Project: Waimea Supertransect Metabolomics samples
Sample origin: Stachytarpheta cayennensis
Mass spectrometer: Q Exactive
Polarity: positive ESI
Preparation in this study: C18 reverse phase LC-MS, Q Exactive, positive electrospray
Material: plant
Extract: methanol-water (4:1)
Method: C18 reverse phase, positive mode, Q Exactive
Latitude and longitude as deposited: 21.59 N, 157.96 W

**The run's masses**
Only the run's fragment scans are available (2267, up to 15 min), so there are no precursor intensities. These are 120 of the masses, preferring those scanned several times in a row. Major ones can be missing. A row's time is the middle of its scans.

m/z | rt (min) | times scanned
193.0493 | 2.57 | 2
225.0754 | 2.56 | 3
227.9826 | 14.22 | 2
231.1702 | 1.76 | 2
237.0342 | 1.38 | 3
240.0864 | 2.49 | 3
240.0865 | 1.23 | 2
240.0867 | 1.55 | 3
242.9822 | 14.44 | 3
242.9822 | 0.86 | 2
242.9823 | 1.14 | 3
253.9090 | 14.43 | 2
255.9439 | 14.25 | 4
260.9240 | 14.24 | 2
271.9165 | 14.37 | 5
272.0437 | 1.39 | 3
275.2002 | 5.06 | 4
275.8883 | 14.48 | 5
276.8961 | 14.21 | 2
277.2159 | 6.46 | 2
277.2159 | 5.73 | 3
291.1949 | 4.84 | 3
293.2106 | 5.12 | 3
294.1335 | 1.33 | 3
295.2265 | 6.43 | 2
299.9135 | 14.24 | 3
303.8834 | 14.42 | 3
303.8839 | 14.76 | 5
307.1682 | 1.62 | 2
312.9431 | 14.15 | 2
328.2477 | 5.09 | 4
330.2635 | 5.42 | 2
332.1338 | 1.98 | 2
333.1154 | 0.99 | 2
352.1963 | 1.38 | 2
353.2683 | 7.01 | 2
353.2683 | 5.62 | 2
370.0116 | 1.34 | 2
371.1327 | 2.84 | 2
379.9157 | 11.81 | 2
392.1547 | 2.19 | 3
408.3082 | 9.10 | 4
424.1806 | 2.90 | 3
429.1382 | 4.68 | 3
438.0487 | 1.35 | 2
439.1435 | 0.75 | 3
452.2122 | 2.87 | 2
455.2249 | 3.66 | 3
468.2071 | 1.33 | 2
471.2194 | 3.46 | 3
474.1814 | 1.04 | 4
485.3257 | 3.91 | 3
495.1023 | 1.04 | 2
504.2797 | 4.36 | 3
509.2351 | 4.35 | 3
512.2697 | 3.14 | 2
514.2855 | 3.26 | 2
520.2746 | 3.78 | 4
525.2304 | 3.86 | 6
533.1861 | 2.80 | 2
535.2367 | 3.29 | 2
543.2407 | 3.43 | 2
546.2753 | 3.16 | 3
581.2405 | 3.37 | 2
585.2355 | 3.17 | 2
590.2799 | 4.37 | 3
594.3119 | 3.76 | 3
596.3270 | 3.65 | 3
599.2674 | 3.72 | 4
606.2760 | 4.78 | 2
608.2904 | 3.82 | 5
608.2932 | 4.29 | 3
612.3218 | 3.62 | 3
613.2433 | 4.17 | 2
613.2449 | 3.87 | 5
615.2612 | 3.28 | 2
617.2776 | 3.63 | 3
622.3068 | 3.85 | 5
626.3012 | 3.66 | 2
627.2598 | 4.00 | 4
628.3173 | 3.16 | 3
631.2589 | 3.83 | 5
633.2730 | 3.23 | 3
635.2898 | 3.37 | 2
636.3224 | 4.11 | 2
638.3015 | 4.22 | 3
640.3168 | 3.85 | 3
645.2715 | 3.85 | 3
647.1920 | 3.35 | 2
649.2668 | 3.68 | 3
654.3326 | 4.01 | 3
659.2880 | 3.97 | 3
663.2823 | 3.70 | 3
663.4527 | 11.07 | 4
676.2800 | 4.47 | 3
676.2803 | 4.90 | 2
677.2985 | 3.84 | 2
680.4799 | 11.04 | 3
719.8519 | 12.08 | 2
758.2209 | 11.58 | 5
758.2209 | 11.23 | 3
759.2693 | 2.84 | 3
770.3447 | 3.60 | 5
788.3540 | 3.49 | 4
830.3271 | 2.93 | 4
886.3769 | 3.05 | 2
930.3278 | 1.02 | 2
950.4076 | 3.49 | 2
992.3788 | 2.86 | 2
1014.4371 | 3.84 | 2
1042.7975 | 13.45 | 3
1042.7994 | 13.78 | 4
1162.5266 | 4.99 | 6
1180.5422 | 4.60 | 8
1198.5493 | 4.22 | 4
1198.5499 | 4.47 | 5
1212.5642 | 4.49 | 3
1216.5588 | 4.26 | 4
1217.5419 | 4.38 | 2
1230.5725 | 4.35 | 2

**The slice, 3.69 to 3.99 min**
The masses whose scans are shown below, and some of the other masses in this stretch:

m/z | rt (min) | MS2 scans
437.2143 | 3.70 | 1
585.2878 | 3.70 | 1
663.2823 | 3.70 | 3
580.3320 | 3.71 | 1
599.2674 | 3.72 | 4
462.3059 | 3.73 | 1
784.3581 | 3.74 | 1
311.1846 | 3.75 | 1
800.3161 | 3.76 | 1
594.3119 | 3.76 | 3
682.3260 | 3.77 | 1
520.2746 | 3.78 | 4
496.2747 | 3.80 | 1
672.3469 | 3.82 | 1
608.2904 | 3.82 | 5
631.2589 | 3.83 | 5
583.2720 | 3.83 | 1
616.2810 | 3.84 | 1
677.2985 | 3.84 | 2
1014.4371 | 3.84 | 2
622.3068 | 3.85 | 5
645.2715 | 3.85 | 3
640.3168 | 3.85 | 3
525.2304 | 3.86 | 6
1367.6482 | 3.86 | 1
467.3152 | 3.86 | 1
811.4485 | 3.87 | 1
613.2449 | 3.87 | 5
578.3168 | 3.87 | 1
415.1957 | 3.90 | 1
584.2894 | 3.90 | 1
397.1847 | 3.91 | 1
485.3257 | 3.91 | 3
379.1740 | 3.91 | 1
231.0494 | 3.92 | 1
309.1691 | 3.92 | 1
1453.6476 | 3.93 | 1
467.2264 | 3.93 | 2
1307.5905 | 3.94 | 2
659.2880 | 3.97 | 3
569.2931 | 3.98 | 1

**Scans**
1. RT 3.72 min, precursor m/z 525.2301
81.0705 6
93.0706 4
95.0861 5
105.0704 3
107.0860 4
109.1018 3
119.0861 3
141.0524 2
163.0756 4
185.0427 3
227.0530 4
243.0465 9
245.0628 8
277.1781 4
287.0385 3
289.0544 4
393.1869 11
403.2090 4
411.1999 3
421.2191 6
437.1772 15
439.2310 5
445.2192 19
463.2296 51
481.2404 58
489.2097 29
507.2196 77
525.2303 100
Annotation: Likely formula C24H38O11 ([M+Na]+, ion C24H38NaO11+).
Peaks: m/z 525.2303 C24H38NaO11+ precursor | m/z 507.2196 C24H36NaO10+ | m/z 481.2404 C23H38NaO9+ | m/z 463.2296 C23H36NaO8+ | m/z 445.2192 C23H34NaO7+ | m/z 439.2310 C21H36NaO8+ | m/z 421.2191 C21H34NaO7+ | m/z 403.2090 C21H32NaO6+ | m/z 277.1781 C15H26NaO3+ | m/z 245.0628 C8H14NaO7+ | m/z 227.0530 C8H12NaO6+ | m/z 163.0756 C10H11O2+ | m/z 119.0861 C9H11+ | m/z 109.1018 C8H13+ | m/z 107.0860 C8H11+ | m/z 95.0861 C7H11+ | m/z 93.0706 C7H9+ | m/z 81.0705 C6H9+

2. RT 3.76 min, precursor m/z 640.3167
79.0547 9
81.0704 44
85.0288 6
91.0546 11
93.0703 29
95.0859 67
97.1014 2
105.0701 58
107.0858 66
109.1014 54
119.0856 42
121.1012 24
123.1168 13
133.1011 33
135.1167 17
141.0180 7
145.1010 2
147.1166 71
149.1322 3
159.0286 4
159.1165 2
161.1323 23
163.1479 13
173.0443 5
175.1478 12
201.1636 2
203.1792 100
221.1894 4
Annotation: Likely formula C28H46O15 ([M+NH4]+, ion C28H50NO15+). Another ion of the same compound would help confirm this.
Peaks: m/z 203.1792 C15H23+ | m/z 175.1478 C13H19+ | m/z 173.0443 C7H9O5+ | m/z 163.1479 C12H19+ | m/z 161.1323 C12H17+ | m/z 147.1166 C11H15+ | m/z 141.0180 C6H5O4+ | m/z 135.1167 C10H15+ | m/z 133.1011 C10H13+ | m/z 123.1168 C9H15+ | m/z 121.1012 C9H13+ | m/z 119.0856 C9H11+ | m/z 109.1014 C8H13+ | m/z 107.0858 C8H11+ | m/z 105.0701 C8H9+ | m/z 95.0859 C7H11+ | m/z 93.0703 C7H9+ | m/z 91.0546 C7H7+ | m/z 85.0288 C4H5O2+ | m/z 81.0704 C6H9+ | m/z 79.0547 C6H7+

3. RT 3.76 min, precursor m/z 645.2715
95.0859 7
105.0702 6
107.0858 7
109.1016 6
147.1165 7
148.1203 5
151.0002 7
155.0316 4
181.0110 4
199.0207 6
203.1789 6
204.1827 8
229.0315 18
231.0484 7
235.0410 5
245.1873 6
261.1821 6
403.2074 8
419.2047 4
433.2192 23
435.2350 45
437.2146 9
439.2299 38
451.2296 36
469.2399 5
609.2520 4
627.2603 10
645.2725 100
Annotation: Appears at about the same time as scan 2, and the two masses fit one molecule, C28H46O15, as [M+NH4]+ there and [M+Na]+ here. The ion is then C28H46NaO15+.
Peaks: m/z 645.2725 C28H46NaO15+ precursor | m/z 451.2296 C22H36NaO8+ | m/z 439.2299 C21H36NaO8+ | m/z 437.2146 C21H34NaO8+ | m/z 435.2350 C22H36NaO7+ | m/z 433.2192 C22H34NaO7+ | m/z 419.2047 C21H32NaO7+ | m/z 261.1821 C15H26NaO2+ | m/z 245.1873 C15H26NaO+ | m/z 231.0484 C7H12NaO7+ | m/z 229.0315 C7H10NaO7+ | m/z 203.1789 C15H23+ | m/z 199.0207 C6H8NaO6+ | m/z 181.0110 C6H6NaO5+ | m/z 155.0316 C5H8NaO4+ | m/z 151.0002 C5H4NaO4+ | m/z 147.1165 C11H15+ | m/z 109.1016 C8H13+ | m/z 107.0858 C8H11+ | m/z 105.0702 C8H9+ | m/z 95.0859 C7H11+

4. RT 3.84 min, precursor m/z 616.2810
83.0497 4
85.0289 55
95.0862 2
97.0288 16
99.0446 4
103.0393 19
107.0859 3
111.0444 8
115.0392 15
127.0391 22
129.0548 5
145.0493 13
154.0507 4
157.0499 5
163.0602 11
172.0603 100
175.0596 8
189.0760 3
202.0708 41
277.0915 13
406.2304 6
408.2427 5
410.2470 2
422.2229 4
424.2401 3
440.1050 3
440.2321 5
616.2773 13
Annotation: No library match. No confident formula. Fragments with one fitting formula: 172.0603 C7H10NO4+, 163.0602 C6H11O5+, 127.0391 C6H7O3+, 115.0392 C5H7O3+, 111.0444 C6H7O2+, 103.0393 C4H7O3+, 97.0288 C5H5O2+, 85.0289 C4H5O2+.

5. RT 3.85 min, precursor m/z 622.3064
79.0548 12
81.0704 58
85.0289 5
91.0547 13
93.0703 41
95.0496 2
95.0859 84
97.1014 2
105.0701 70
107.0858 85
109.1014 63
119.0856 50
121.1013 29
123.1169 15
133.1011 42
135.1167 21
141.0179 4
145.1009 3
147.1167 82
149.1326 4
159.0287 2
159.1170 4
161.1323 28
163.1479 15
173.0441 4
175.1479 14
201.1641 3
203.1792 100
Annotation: Best ion formula, uncertain: C28H48NO14+.
Peaks: m/z 203.1792 C15H23+ | m/z 175.1479 C13H19+ | m/z 173.0441 C7H9O5+ | m/z 163.1479 C12H19+ | m/z 161.1323 C12H17+ | m/z 149.1326 C11H17+ | m/z 147.1167 C11H15+ | m/z 141.0179 C6H5O4+ | m/z 135.1167 C10H15+ | m/z 133.1011 C10H13+ | m/z 123.1169 C9H15+ | m/z 121.1013 C9H13+ | m/z 119.0856 C9H11+ | m/z 109.1014 C8H13+ | m/z 107.0858 C8H11+ | m/z 105.0701 C8H9+ | m/z 95.0859 C7H11+ | m/z 93.0703 C7H9+ | m/z 91.0547 C7H7+ | m/z 85.0289 C4H5O2+ | m/z 81.0704 C6H9+ | m/z 79.0548 C6H7+

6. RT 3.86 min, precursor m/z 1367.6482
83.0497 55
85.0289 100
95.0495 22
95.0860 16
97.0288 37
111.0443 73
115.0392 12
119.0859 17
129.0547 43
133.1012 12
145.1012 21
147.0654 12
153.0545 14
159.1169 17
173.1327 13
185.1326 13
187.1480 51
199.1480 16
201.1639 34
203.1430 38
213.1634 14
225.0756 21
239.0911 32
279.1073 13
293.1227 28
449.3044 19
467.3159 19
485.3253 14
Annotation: Best ion formula, uncertain: C64H103O31+.
Peaks: m/z 485.3253 C30H45O5+ | m/z 467.3159 C30H43O4+ | m/z 449.3044 C30H41O3+ | m/z 293.1227 C12H21O8+ | m/z 279.1073 C11H19O8+ | m/z 239.0911 C12H15O5+ | m/z 225.0756 C11H13O5+ | m/z 213.1634 C16H21+ | m/z 203.1430 C14H19O+ | m/z 201.1639 C15H21+ | m/z 199.1480 C15H19+ | m/z 187.1480 C14H19+ | m/z 185.1326 C14H17+ | m/z 173.1327 C13H17+ | m/z 159.1169 C12H15+ | m/z 153.0545 C8H9O3+ | m/z 147.0654 C6H11O4+ | m/z 145.1012 C11H13+ | m/z 133.1012 C10H13+ | m/z 129.0547 C6H9O3+ | m/z 119.0859 C9H11+ | m/z 115.0392 C5H7O3+ | m/z 111.0443 C6H7O2+ | m/z 97.0288 C5H5O2+ | m/z 95.0860 C7H11+ | m/z 95.0495 C6H7O+ | m/z 85.0289 C4H5O2+ | m/z 83.0497 C5H7O+

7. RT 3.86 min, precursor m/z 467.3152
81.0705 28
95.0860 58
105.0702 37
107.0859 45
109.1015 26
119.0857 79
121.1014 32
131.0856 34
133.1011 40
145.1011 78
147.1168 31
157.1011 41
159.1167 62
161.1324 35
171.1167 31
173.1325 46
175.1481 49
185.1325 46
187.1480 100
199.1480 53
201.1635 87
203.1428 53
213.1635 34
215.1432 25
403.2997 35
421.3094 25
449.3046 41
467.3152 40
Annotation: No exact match. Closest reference: Asiatic Acid, CC1CCC2(C(=O)O)CCC3(C)C(=CCC4C5(C)CC(O)C(O)C(C)(CO)C5CCC43C)C2C1C ([M+H-H2O]+ 471.3469), shifted by -4.0313 (-H4). Ion formula C30H43O4+. The scaffold is a hypothesis.
Peaks: m/z 467.3152 C30H43O4+ precursor | m/z 449.3046 C30H41O3+ | m/z 421.3094 C29H41O2+ | m/z 403.2997 C29H39O+ | m/z 215.1432 C15H19O+ | m/z 213.1635 C16H21+ | m/z 201.1635 C15H21+ | m/z 199.1480 C15H19+ | m/z 187.1480 C14H19+ | m/z 185.1325 C14H17+ | m/z 175.1481 C13H19+ | m/z 173.1325 C13H17+ | m/z 171.1167 C13H15+ | m/z 161.1324 C12H17+ | m/z 159.1167 C12H15+ | m/z 157.1011 C12H13+ | m/z 147.1168 C11H15+ | m/z 145.1011 C11H13+ | m/z 133.1011 C10H13+ | m/z 131.0856 C10H11+ | m/z 121.1014 C9H13+ | m/z 119.0857 C9H11+ | m/z 109.1015 C8H13+ | m/z 107.0859 C8H11+ | m/z 105.0702 C8H9+ | m/z 95.0860 C7H11+ | m/z 81.0705 C6H9+

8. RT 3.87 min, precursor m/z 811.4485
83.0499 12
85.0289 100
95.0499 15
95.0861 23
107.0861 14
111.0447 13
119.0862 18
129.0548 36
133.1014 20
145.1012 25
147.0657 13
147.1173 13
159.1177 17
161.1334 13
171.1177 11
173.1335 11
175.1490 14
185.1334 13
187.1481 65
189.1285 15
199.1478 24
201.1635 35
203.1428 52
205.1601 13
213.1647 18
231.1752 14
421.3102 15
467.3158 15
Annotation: Likely formula C42H66O15 ([M+H]+, ion C42H67O15+). Class: Prenol lipids.
Peaks: m/z 467.3158 C30H43O4+ | m/z 421.3102 C29H41O2+ | m/z 231.1752 C16H23O+ | m/z 213.1647 C16H21+ | m/z 203.1428 C14H19O+ | m/z 201.1635 C15H21+ | m/z 199.1478 C15H19+ | m/z 189.1285 C13H17O+ | m/z 187.1481 C14H19+ | m/z 185.1334 C14H17+ | m/z 175.1490 C13H19+ | m/z 173.1335 C13H17+ | m/z 171.1177 C13H15+ | m/z 161.1334 C12H17+ | m/z 159.1177 C12H15+ | m/z 147.1173 C11H15+ | m/z 147.0657 C6H11O4+ | m/z 145.1012 C11H13+ | m/z 133.1014 C10H13+ | m/z 129.0548 C6H9O3+ | m/z 119.0862 C9H11+ | m/z 111.0447 C6H7O2+ | m/z 107.0861 C8H11+ | m/z 95.0861 C7H11+ | m/z 95.0499 C6H7O+ | m/z 85.0289 C4H5O2+ | m/z 83.0499 C5H7O+

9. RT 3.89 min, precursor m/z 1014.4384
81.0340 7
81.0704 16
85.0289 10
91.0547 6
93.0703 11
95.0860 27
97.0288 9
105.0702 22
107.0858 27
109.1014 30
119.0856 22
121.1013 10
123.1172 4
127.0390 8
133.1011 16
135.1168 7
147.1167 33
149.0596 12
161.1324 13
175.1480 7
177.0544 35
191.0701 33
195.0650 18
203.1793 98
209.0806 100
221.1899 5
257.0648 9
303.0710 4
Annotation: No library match. No confident formula. Fragments with one fitting formula: 161.1324 C12H17+, 147.1167 C11H15+, 135.1168 C10H15+, 133.1011 C10H13+, 127.0390 C6H7O3+, 121.1013 C9H13+, 119.0856 C9H11+, 109.1014 C8H13+, 107.0858 C8H11+, 105.0702 C8H9+, 97.0288 C5H5O2+, 95.0860 C7H11+, 93.0703 C7H9+, 91.0547 C7H7+, 85.0289 C4H5O2+, 81.0704 C6H9+, 81.0340 C5H5O+.

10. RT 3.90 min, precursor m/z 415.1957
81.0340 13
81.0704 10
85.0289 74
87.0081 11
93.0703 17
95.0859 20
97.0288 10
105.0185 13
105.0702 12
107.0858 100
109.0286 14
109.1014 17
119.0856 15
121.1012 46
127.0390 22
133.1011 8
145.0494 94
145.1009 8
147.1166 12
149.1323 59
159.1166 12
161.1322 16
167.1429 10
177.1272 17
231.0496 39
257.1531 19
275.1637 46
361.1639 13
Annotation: Likely formula C20H30O9 ([M+H]+, ion C20H31O9+).
Peaks: m/z 361.1639 C20H25O6+ | m/z 275.1637 C17H23O3+ | m/z 257.1531 C17H21O2+ | m/z 231.0496 C9H11O7+ | m/z 177.1272 C12H17O+ | m/z 167.1429 C11H19O+ | m/z 161.1322 C12H17+ | m/z 159.1166 C12H15+ | m/z 149.1323 C11H17+ | m/z 147.1166 C11H15+ | m/z 145.1009 C11H13+ | m/z 145.0494 C6H9O4+ | m/z 133.1011 C10H13+ | m/z 127.0390 C6H7O3+ | m/z 121.1012 C9H13+ | m/z 119.0856 C9H11+ | m/z 109.1014 C8H13+ | m/z 109.0286 C6H5O2+ | m/z 107.0858 C8H11+ | m/z 105.0702 C8H9+ | m/z 105.0185 C3H5O4+ | m/z 97.0288 C5H5O2+ | m/z 95.0859 C7H11+ | m/z 93.0703 C7H9+ | m/z 87.0081 C3H3O3+ | m/z 85.0289 C4H5O2+ | m/z 81.0704 C6H9+ | m/z 81.0340 C5H5O+

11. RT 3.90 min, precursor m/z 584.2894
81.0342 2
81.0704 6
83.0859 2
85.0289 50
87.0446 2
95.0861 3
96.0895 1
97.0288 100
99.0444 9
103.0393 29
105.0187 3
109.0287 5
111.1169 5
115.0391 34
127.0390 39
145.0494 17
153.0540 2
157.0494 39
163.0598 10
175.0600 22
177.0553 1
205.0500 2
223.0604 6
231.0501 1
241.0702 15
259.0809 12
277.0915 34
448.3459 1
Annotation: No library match. No confident formula. Fragments with one fitting formula: 157.0494 C7H9O4+, 145.0494 C6H9O4+, 127.0390 C6H7O3+, 115.0391 C5H7O3+, 111.1169 C8H15+, 103.0393 C4H7O3+, 99.0444 C5H7O2+, 97.0288 C5H5O2+, 85.0289 C4H5O2+, 81.0704 C6H9+.

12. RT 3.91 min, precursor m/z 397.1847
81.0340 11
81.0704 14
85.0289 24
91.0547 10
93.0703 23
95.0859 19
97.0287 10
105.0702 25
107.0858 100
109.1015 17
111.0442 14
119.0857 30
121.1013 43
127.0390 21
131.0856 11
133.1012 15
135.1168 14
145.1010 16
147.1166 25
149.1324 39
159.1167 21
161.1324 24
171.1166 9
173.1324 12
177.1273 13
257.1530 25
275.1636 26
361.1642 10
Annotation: Appears at about the same time as scan 10, and the two masses fit one molecule, C20H30O9, as [M+H]+ there and [M+H-H2O]+ here. So this ion is probably C20H29O8+.
Peaks: m/z 361.1642 C20H25O6+ | m/z 275.1636 C17H23O3+ | m/z 257.1530 C17H21O2+ | m/z 177.1273 C12H17O+ | m/z 173.1324 C13H17+ | m/z 171.1166 C13H15+ | m/z 161.1324 C12H17+ | m/z 159.1167 C12H15+ | m/z 149.1324 C11H17+ | m/z 147.1166 C11H15+ | m/z 145.1010 C11H13+ | m/z 135.1168 C10H15+ | m/z 133.1012 C10H13+ | m/z 131.0856 C10H11+ | m/z 127.0390 C6H7O3+ | m/z 121.1013 C9H13+ | m/z 119.0857 C9H11+ | m/z 111.0442 C6H7O2+ | m/z 109.1015 C8H13+ | m/z 107.0858 C8H11+ | m/z 105.0702 C8H9+ | m/z 97.0287 C5H5O2+ | m/z 95.0859 C7H11+ | m/z 93.0703 C7H9+ | m/z 91.0547 C7H7+ | m/z 85.0289 C4H5O2+ | m/z 81.0704 C6H9+ | m/z 81.0340 C5H5O+

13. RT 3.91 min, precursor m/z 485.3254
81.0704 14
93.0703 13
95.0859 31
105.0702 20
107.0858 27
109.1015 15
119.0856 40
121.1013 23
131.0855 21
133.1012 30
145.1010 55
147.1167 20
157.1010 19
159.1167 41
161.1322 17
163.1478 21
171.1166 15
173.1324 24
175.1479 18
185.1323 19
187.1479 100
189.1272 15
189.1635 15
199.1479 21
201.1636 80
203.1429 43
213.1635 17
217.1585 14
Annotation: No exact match. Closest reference: ilexgeninA, CC1CCC2(C(=O)O)CCC3(C)C(=CCC4C5(C)CCC(O)C(C)(C(=O)O)C5CCC43C)C2C1(C)O ([M+H]+ 503.3367), shifted by -18.0106 (-H2O). That gives C30H45O5+. The scaffold is a hypothesis.
Peaks: m/z 213.1635 C16H21+ | m/z 203.1429 C14H19O+ | m/z 201.1636 C15H21+ | m/z 199.1479 C15H19+ | m/z 189.1635 C14H21+ | m/z 187.1479 C14H19+ | m/z 185.1323 C14H17+ | m/z 175.1479 C13H19+ | m/z 173.1324 C13H17+ | m/z 171.1166 C13H15+ | m/z 163.1478 C12H19+ | m/z 161.1322 C12H17+ | m/z 159.1167 C12H15+ | m/z 157.1010 C12H13+ | m/z 147.1167 C11H15+ | m/z 145.1010 C11H13+ | m/z 133.1012 C10H13+ | m/z 131.0855 C10H11+ | m/z 121.1013 C9H13+ | m/z 119.0856 C9H11+ | m/z 109.1015 C8H13+ | m/z 107.0858 C8H11+ | m/z 105.0702 C8H9+ | m/z 95.0859 C7H11+ | m/z 93.0703 C7H9+ | m/z 81.0704 C6H9+

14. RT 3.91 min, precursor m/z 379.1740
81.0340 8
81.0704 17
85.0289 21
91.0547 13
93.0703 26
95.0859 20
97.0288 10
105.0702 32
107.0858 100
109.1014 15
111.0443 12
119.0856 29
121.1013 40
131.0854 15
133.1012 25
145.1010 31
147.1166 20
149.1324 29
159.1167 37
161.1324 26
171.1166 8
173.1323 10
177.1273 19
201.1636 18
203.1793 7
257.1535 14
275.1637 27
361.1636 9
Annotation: Elutes with scan 10, and together they fit one molecule, C20H30O9, as [M+H]+ there and [M+H-2H2O]+ here. The ion is then C20H27O7+.
Peaks: m/z 275.1637 C17H23O3+ | m/z 257.1535 C17H21O2+ | m/z 203.1793 C15H23+ | m/z 201.1636 C15H21+ | m/z 177.1273 C12H17O+ | m/z 173.1323 C13H17+ | m/z 171.1166 C13H15+ | m/z 161.1324 C12H17+ | m/z 159.1167 C12H15+ | m/z 149.1324 C11H17+ | m/z 147.1166 C11H15+ | m/z 145.1010 C11H13+ | m/z 133.1012 C10H13+ | m/z 131.0854 C10H11+ | m/z 121.1013 C9H13+ | m/z 119.0856 C9H11+ | m/z 111.0443 C6H7O2+ | m/z 109.1014 C8H13+ | m/z 107.0858 C8H11+ | m/z 105.0702 C8H9+ | m/z 97.0288 C5H5O2+ | m/z 95.0859 C7H11+ | m/z 93.0703 C7H9+ | m/z 91.0547 C7H7+ | m/z 85.0289 C4H5O2+ | m/z 81.0704 C6H9+ | m/z 81.0340 C5H5O+

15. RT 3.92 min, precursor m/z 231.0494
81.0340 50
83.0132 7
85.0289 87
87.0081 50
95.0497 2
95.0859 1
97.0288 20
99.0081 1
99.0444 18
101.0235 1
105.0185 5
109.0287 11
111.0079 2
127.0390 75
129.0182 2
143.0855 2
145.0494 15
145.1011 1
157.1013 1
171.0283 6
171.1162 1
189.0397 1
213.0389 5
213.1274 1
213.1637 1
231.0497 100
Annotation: Ion formula C9H11O7+; adduct and structure open.
Peaks: m/z 231.0497 C9H11O7+ precursor | m/z 213.0389 C9H9O6+ | m/z 171.0283 C7H7O5+ | m/z 145.0494 C6H9O4+ | m/z 127.0390 C6H7O3+ | m/z 109.0287 C6H5O2+ | m/z 105.0185 C3H5O4+ | m/z 99.0444 C5H7O2+ | m/z 97.0288 C5H5O2+ | m/z 87.0081 C3H3O3+ | m/z 85.0289 C4H5O2+ | m/z 83.0132 C4H3O2+ | m/z 81.0340 C5H5O+

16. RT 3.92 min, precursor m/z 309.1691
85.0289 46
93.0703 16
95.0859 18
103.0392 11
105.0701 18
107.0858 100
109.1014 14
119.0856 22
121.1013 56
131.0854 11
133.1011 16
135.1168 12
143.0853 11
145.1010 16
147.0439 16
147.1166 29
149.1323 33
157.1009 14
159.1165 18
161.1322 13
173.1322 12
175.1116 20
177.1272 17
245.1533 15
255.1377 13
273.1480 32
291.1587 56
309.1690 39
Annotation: Ion formula C17H25O5+; adduct and structure open.
Peaks: m/z 309.1690 C17H25O5+ precursor | m/z 291.1587 C17H23O4+ | m/z 273.1480 C17H21O3+ | m/z 255.1377 C17H19O2+ | m/z 245.1533 C16H21O2+ | m/z 177.1272 C12H17O+ | m/z 175.1116 C12H15O+ | m/z 173.1322 C13H17+ | m/z 161.1322 C12H17+ | m/z 159.1165 C12H15+ | m/z 157.1009 C12H13+ | m/z 149.1323 C11H17+ | m/z 147.1166 C11H15+ | m/z 147.0439 C9H7O2+ | m/z 145.1010 C11H13+ | m/z 143.0853 C11H11+ | m/z 135.1168 C10H15+ | m/z 133.1011 C10H13+ | m/z 131.0854 C10H11+ | m/z 121.1013 C9H13+ | m/z 119.0856 C9H11+ | m/z 109.1014 C8H13+ | m/z 107.0858 C8H11+ | m/z 105.0701 C8H9+ | m/z 103.0392 C4H7O3+ | m/z 95.0859 C7H11+ | m/z 93.0703 C7H9+ | m/z 85.0289 C4H5O2+

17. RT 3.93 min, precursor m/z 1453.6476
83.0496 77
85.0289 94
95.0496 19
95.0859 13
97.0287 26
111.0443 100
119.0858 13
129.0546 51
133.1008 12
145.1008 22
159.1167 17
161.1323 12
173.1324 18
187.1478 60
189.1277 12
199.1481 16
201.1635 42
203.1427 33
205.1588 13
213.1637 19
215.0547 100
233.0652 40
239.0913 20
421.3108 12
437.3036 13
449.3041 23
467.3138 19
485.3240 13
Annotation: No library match. No confident formula. Fragments with one fitting formula: 173.1324 C13H17+, 161.1323 C12H17+, 159.1167 C12H15+, 129.0546 C6H9O3+, 119.0858 C9H11+, 111.0443 C6H7O2+, 97.0287 C5H5O2+, 95.0859 C7H11+, 95.0496 C6H7O+, 85.0289 C4H5O2+, 83.0496 C5H7O+.

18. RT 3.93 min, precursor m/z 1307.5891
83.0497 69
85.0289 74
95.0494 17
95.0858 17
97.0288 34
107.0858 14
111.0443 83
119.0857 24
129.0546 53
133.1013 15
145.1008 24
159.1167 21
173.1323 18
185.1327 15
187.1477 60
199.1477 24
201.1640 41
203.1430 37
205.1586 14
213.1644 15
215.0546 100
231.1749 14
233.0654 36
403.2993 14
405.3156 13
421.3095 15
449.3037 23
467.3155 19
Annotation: [M+H]+ of C61H94O30; a weak lead is CC(=O)OC1C(C)OC(OC(=O)C23CCC(C)(C)CC2C2=CCC4C5(C)CC(O)C(OC6OC(C(=O)O)C(O)C(OC7OCC(O)C(O)C7O)C6O)C(C)(C(=O)O)C5CCC4(C)C2(C)CC3)C(OC2OC(C)C(OC3OC(CO)C(O)C(O)C3O)C(O)C2O)C1O or something close to it.
Peaks: m/z 467.3155 C30H43O4+ | m/z 421.3095 C29H41O2+ | m/z 405.3156 C29H41O+ | m/z 403.2993 C29H39O+ | m/z 233.0654 C9H13O7+ | m/z 231.1749 C16H23O+ | m/z 215.0546 C9H11O6+ | m/z 213.1644 C16H21+ | m/z 205.1586 C14H21O+ | m/z 203.1430 C14H19O+ | m/z 201.1640 C15H21+ | m/z 199.1477 C15H19+ | m/z 187.1477 C14H19+ | m/z 185.1327 C14H17+ | m/z 173.1323 C13H17+ | m/z 159.1167 C12H15+ | m/z 145.1008 C11H13+ | m/z 133.1013 C10H13+ | m/z 129.0546 C6H9O3+ | m/z 119.0857 C9H11+ | m/z 111.0443 C6H7O2+ | m/z 107.0858 C8H11+ | m/z 97.0288 C5H5O2+ | m/z 95.0858 C7H11+ | m/z 95.0494 C6H7O+ | m/z 85.0289 C4H5O2+ | m/z 83.0497 C5H7O+

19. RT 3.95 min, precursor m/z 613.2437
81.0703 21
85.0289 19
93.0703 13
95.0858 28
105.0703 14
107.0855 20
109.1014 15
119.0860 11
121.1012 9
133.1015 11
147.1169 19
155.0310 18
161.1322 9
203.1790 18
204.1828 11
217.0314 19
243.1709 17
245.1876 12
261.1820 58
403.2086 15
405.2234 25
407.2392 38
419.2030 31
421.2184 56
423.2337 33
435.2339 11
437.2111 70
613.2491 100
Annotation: Best ion formula, uncertain: C27H42NaO14+.
Peaks: m/z 613.2491 C27H42NaO14+ precursor | m/z 403.2086 C21H32NaO6+ | m/z 261.1820 C15H26NaO2+ | m/z 245.1876 C15H26NaO+ | m/z 217.0314 C6H10NaO7+ | m/z 203.1790 C15H23+ | m/z 161.1322 C12H17+ | m/z 155.0310 C5H8NaO4+ | m/z 147.1169 C11H15+ | m/z 133.1015 C10H13+ | m/z 121.1012 C9H13+ | m/z 119.0860 C9H11+ | m/z 109.1014 C8H13+ | m/z 107.0855 C8H11+ | m/z 105.0703 C8H9+ | m/z 95.0858 C7H11+ | m/z 93.0703 C7H9+ | m/z 85.0289 C4H5O2+ | m/z 81.0703 C6H9+

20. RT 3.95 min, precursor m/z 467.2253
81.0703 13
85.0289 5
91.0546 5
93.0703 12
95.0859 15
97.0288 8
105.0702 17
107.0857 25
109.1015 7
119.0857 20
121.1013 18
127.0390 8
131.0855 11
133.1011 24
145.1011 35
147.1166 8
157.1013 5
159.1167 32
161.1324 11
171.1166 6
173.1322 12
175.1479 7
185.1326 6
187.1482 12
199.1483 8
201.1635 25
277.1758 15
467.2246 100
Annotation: C23H30F3N4O3+ fits the precursor's mass; [M+H]+ of C23H29F3N4O3. Structure not assigned.
Peaks: m/z 467.2246 C23H30F3N4O3+ precursor | m/z 277.1758 C18H23F2+ | m/z 201.1635 C15H21+ | m/z 199.1483 C15H19+ | m/z 187.1482 C14H19+ | m/z 185.1326 C14H17+ | m/z 175.1479 C13H19+ | m/z 173.1322 C13H17+ | m/z 171.1166 C13H15+ | m/z 161.1324 C12H17+ | m/z 159.1167 C12H15+ | m/z 157.1013 C12H13+ | m/z 147.1166 C11H15+ | m/z 145.1011 C11H13+ | m/z 133.1011 C10H13+ | m/z 131.0855 C10H11+ | m/z 127.0390 C6H7O3+ | m/z 121.1013 C9H13+ | m/z 119.0857 C9H11+ | m/z 109.1015 C8H13+ | m/z 107.0857 C8H11+ | m/z 95.0859 C7H11+ | m/z 85.0289 C4H5O2+ | m/z 81.0703 C6H9+

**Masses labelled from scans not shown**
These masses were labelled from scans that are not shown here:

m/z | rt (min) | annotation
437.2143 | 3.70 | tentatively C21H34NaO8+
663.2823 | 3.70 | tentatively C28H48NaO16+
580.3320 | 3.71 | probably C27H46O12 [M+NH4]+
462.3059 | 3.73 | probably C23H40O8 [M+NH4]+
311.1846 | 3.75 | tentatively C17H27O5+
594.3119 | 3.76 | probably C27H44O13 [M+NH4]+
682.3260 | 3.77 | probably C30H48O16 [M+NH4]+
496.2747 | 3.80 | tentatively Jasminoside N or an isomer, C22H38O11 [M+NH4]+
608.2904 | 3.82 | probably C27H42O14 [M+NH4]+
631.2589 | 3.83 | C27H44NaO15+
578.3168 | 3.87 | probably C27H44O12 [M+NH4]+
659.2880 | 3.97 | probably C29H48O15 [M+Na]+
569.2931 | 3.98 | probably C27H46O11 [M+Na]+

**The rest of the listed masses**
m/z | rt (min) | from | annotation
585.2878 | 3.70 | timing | probably [M+Na]+ of the molecule that gives 580.3320 (C27H46O12)
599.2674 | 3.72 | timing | probably [M+Na]+ of the molecule that gives 594.3119 (C27H44O13)
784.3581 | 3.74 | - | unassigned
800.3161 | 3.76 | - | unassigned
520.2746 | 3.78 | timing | probably [M+NH4]+ of the molecule that gives 525.2304 (C24H38O11)
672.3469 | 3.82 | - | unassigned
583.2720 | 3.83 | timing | probably [M+Na]+ of the molecule that gives 578.3168 (C27H44O12)
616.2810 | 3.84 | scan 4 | unassigned
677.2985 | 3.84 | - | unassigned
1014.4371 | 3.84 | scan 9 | unassigned
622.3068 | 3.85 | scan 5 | tentatively C28H48NO14+
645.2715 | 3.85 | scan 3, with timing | probably [M+Na]+ of the molecule that gives 640.3168 (C28H46O15)
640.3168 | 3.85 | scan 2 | probably C28H46O15 [M+NH4]+
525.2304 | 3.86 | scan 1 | probably C24H38O11 [M+Na]+
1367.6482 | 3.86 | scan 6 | tentatively C64H103O31+
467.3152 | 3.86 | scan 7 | C30H43O4+
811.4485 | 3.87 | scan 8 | probably C42H66O15 [M+H]+
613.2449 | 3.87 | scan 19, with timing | probably [M+Na]+ of the molecule that gives 608.2904 (C27H42O14)
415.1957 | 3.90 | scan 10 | probably C20H30O9 [M+H]+
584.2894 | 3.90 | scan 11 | unassigned
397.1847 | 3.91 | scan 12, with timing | probably [M+H-H2O]+ of the molecule that gives 415.1957 (C20H30O9)
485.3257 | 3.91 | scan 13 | C30H45O5+
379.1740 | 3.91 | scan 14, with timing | probably [M+H-2H2O]+ of the molecule that gives 415.1957 (C20H30O9)
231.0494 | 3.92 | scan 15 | C9H11O7+
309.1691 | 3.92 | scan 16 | C17H25O5+
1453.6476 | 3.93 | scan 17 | unassigned
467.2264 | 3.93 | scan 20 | probably C23H29F3N4O3 [M+H]+
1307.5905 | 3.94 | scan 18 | tentatively CC(=O)OC1C(C)OC(OC(=O)C23CCC(C)(C)CC2C2=CCC4C5(C)CC(O)C(OC6OC(C(=O)O)C(O)C(OC7OCC(O)C(O)C7O)C6O)C(C)(C(=O)O)C5CCC4(C)C2(C)CC3)C(OC2OC(C)C(OC3OC(CO)C(O)C(O)C3O)C(O)C2O)C1O or an isomer, C61H94O30 [M+H]+

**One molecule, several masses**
- At 3.71 min, 2 masses probably come from one molecule, C27H46O12: 580.3320 [M+NH4]+ and 585.2878 [M+Na]+.
- At 3.76 min, 2 masses probably come from one molecule, C27H44O13: 594.3119 [M+NH4]+ and 599.2674 [M+Na]+.
- At 3.82 min, 2 masses probably come from one molecule, C27H42O14: 608.2904 [M+NH4]+ and 613.2449 [M+Na]+.
- At 3.85 min, 2 masses probably come from one molecule, C28H46O15: 640.3168 [M+NH4]+ and 645.2715 [M+Na]+.
- At 3.86 min, 2 masses probably come from one molecule, C24H38O11: 525.2304 [M+Na]+ and 520.2746 [M+NH4]+.
- At 3.87 min, 2 masses probably come from one molecule, C27H44O12: 578.3168 [M+NH4]+ and 583.2720 [M+Na]+.
- At 3.90 min, 3 masses probably come from one molecule, C20H30O9: 415.1957 [M+H]+, 397.1847 [M+H-H2O]+ and 379.1740 [M+H-2H2O]+.